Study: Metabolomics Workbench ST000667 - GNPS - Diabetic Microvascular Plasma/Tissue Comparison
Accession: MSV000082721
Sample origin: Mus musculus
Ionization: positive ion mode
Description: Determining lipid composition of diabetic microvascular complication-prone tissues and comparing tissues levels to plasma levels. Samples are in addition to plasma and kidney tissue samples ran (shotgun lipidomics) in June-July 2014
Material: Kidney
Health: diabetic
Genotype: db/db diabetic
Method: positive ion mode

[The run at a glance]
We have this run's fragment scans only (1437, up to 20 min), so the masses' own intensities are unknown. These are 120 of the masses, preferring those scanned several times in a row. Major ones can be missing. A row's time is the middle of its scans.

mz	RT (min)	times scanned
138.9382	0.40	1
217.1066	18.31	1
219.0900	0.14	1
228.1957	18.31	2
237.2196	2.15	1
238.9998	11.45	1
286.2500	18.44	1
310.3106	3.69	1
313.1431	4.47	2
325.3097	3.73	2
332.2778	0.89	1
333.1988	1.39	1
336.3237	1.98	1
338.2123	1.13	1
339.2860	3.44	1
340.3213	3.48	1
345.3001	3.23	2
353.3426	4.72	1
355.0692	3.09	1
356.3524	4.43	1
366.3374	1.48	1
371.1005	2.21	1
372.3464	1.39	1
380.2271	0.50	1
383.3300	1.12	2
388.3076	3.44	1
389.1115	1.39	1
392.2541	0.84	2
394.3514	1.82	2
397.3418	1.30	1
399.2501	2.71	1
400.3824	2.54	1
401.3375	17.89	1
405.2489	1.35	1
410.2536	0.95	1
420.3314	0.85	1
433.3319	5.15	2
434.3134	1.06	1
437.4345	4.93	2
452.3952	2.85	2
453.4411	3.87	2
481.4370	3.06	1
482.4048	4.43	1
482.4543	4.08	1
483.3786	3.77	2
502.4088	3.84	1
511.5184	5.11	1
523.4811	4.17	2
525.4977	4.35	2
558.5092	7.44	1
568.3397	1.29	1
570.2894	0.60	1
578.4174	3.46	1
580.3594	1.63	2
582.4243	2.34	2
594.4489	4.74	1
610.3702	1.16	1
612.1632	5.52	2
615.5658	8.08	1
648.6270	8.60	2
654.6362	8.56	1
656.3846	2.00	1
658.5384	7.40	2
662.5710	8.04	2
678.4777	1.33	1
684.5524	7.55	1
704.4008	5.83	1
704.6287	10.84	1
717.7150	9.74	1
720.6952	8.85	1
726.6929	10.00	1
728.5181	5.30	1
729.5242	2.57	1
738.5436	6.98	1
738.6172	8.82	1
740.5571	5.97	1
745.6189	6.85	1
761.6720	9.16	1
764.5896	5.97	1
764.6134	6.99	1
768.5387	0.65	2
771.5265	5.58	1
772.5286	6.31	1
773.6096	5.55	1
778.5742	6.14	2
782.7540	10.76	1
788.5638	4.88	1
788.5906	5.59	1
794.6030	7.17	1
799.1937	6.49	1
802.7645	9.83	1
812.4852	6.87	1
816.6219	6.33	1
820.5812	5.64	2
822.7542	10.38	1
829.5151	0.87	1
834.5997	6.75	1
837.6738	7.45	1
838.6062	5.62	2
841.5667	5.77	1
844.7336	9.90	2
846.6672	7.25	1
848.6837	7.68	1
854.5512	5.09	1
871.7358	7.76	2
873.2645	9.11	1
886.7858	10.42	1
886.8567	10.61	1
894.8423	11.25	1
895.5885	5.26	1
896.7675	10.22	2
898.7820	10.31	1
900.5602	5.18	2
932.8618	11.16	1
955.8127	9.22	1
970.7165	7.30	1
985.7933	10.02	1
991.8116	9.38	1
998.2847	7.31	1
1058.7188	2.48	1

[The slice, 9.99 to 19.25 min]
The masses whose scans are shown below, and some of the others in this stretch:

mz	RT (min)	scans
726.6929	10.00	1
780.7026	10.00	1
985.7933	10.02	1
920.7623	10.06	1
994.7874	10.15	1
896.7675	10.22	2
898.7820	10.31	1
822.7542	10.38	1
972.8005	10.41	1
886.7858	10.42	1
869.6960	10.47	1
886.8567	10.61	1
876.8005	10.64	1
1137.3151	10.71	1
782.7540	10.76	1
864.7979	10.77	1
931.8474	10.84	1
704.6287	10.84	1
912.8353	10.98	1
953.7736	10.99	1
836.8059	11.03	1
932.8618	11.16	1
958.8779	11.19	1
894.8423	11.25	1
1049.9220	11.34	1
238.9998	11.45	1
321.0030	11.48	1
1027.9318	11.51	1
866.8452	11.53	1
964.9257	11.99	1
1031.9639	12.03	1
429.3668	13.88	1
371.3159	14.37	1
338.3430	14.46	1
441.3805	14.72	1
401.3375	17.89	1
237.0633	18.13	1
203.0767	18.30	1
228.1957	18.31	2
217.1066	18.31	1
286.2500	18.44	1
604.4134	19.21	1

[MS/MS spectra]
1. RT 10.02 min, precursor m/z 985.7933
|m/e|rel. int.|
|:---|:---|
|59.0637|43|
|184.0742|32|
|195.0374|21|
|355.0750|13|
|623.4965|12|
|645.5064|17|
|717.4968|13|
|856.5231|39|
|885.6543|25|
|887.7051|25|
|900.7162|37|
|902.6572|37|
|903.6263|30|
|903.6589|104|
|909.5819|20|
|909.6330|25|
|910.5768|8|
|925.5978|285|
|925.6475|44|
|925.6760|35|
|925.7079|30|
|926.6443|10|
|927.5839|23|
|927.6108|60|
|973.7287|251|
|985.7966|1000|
Composition C63H105N2O6+; not identified further. This ion alone may not settle the call.

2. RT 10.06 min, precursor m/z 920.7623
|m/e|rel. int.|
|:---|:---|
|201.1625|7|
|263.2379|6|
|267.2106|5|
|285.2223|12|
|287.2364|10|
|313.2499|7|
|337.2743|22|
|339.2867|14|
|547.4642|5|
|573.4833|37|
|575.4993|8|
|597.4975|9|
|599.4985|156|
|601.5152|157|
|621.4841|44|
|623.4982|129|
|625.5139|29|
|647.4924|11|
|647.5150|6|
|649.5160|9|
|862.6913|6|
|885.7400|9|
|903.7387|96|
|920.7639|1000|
Composition C59H102NO6+; not identified further.

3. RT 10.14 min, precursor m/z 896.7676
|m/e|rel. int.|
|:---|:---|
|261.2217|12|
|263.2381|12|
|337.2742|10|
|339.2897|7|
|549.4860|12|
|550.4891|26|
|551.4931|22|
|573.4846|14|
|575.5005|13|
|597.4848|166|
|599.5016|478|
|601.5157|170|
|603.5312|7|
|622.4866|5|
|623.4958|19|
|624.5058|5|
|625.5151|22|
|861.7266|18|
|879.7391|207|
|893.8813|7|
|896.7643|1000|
triacylglycerol; TG 54:6; C57H98O6; [M+NH4]+.
Annotated peaks:
- 896.7643 C57H102NO6+ precursor
- 879.7391 C57H99O6+
- 625.5151 C41H69O4+
- 601.5157 C39H69O4+
- 599.5016 C39H67O4+
- 597.4848 C39H65O4+

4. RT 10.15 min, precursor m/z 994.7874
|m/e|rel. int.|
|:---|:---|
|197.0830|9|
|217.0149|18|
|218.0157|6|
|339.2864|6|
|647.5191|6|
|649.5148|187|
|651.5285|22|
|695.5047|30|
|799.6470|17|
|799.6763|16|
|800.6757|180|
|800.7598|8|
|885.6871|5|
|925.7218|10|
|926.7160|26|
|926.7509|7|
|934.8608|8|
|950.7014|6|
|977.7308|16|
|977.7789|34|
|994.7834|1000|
Composition C65H104NO6+; not identified further. Likely class: Glycerolipids.
Annotated peaks:
- 994.7834 C65H104NO6+ precursor
- 977.7789 C65H103NO5+•
- 926.7160 C64H94O4+•
- 800.7598 C56H98NO+
- 695.5047 C47H67O4+

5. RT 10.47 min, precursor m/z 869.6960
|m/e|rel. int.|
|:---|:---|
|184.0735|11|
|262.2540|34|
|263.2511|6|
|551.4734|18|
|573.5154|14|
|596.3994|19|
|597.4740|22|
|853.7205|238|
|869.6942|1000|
Ion formula probably C53H98KO6+. This ion alone may not settle the call.

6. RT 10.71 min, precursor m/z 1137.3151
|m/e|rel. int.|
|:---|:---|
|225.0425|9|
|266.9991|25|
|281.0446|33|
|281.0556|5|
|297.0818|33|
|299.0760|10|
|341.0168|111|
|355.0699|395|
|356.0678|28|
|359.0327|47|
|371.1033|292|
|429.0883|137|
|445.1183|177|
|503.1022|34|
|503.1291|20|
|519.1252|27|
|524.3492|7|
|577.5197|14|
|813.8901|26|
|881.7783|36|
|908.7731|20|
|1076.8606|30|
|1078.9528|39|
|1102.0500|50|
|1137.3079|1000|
Reads as siloxane background ion.

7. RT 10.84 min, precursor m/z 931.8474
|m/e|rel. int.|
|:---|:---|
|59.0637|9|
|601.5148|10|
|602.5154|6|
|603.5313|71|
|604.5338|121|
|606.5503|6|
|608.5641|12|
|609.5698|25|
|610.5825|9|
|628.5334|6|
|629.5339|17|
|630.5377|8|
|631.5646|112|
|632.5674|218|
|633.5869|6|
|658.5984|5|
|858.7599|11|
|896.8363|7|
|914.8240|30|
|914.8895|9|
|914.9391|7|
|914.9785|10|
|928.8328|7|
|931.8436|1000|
Ion formula probably C58H111N2O6+. This ion alone may not settle the call.
Annotated peaks:
- 931.8436 C58H111N2O6+ precursor
- 914.8240 C58H108NO6+
- 858.7599 C54H100NO6+
- 608.5641 C38H74NO4+
- 604.5338 C38H70NO4+
- 601.5148 C34H69N2O6+

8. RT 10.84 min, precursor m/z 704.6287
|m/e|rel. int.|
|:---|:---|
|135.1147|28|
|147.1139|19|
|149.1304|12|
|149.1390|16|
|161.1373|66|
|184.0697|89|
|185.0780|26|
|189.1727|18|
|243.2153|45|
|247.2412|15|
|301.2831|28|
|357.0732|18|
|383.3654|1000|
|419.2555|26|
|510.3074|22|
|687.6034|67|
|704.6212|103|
No formula scored well. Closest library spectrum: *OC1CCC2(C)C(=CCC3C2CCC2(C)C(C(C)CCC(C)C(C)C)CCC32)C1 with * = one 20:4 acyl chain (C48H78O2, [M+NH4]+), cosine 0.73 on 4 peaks; too weak to name it.

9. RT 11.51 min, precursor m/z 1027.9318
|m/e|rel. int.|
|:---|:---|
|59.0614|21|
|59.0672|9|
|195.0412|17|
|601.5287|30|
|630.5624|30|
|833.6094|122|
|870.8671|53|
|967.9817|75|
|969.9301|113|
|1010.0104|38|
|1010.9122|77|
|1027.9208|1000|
Composition C65H123N2O6+; not identified further. This ion alone may not settle the call.
Annotated peaks:
- 1010.9122 C65H120NO6+
- 969.9301 C63H121N2O4+
- 870.8671 C58H112NO3+
- 630.5624 C41H74O4+•
- 601.5287 C38H69N2O3+
- 195.0412 C8H7N2O4+
- 59.0614 C2H7N2+

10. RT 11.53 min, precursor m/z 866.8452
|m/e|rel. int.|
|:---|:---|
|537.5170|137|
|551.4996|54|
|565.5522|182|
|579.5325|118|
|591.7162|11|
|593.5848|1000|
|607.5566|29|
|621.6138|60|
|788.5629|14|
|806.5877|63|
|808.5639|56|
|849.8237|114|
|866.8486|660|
Mass differences fit NH3 to 849.8237. No formula scored well. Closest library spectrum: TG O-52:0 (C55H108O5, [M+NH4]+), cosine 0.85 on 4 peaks; too weak to name it.

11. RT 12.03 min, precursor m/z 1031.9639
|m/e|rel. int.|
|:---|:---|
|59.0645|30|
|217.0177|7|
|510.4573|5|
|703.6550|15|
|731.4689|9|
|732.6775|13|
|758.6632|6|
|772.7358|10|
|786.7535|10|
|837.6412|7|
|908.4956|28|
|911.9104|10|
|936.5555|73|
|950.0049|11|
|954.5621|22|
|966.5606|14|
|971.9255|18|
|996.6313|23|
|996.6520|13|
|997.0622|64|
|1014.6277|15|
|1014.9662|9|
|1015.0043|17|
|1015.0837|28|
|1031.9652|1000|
Composition C65H127N2O6+; not identified further. This ion alone may not settle the call.

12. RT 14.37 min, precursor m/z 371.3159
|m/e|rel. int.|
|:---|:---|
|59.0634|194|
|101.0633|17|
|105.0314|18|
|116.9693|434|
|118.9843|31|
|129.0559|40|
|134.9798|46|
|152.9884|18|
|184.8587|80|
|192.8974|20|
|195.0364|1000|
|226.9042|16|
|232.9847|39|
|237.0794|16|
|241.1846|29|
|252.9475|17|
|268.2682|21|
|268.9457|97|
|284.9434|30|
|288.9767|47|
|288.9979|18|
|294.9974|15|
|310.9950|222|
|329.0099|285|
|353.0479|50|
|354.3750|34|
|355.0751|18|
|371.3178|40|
Ion formula probably C22H43O4+. The call may need more than this one scan. Much of the strong signal is not assigned to this ion.

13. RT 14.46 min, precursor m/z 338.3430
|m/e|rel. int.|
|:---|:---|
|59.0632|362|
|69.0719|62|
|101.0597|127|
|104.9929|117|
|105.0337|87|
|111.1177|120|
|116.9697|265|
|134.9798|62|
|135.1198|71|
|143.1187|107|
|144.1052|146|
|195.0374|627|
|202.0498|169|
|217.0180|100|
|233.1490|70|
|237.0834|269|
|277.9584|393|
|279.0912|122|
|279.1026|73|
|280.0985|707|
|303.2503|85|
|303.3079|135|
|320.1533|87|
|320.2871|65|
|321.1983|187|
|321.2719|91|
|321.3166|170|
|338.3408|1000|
Mass differences fit NH3 to 321.3166, H2O + NH3 to 303.3079. Low-mass fragments fit 111.1177 C8H15+. No formula scored well. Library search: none.

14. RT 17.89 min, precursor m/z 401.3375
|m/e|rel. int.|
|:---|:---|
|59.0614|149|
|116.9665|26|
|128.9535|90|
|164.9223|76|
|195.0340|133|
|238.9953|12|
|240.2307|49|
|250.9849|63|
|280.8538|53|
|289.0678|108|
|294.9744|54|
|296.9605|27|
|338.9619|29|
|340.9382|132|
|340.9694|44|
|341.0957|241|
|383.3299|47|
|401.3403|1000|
Mass differences fit H2O to 383.3299. Low-mass fragments fit 59.0614 C2H7N2+. No formula scored well. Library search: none.

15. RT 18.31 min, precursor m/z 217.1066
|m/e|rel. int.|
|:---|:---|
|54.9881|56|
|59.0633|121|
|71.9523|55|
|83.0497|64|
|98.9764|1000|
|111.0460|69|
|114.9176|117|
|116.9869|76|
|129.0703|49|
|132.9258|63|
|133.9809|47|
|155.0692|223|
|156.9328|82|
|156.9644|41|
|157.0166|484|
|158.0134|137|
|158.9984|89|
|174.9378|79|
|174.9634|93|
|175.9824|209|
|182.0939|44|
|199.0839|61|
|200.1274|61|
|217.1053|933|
Ion formula probably C10H17O5+. The call may need more than this one scan.

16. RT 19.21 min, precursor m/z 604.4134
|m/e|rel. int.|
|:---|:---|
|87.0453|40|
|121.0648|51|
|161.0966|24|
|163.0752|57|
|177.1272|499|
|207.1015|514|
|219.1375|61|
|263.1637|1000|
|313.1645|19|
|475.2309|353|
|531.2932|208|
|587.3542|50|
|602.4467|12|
Tentative formulas, best first: C33H59NNaO7+ 0.08. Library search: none.

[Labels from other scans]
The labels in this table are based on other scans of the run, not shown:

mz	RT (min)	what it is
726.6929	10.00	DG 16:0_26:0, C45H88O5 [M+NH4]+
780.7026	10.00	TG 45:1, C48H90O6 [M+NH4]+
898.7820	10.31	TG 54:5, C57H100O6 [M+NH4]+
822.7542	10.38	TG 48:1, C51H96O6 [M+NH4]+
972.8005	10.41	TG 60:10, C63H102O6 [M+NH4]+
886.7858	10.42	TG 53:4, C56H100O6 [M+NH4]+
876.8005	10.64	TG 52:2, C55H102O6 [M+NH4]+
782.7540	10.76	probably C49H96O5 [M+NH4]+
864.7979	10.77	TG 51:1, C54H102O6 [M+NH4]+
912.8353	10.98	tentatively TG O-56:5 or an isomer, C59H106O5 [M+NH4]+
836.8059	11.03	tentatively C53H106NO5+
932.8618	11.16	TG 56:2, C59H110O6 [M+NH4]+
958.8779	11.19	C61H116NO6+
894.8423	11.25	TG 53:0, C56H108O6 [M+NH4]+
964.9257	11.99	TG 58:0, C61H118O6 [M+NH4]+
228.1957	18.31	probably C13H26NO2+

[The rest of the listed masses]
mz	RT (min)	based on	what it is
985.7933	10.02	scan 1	probably C63H105N2O6+
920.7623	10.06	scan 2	probably C59H102NO6+
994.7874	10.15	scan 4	C65H104NO6+
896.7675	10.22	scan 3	TG 54:6, C57H98O6 [M+NH4]+
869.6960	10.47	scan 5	tentatively C53H98KO6+
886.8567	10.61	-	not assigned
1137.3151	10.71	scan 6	probably a siloxane background ion
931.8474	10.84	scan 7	tentatively C58H111N2O6+
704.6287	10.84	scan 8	not assigned
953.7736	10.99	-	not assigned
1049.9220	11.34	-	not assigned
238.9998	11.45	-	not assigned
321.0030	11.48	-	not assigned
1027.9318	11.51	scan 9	probably C65H123N2O6+
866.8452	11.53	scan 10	not assigned
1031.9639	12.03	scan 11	probably C65H127N2O6+
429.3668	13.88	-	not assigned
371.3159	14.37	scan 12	tentatively C22H43O4+ (the spectrum may be mixed)
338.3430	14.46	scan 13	not assigned
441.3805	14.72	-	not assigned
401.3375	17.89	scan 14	not assigned
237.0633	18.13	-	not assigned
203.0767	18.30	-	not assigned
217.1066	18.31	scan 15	tentatively C10H17O5+
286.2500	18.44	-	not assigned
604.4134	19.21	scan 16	not assigned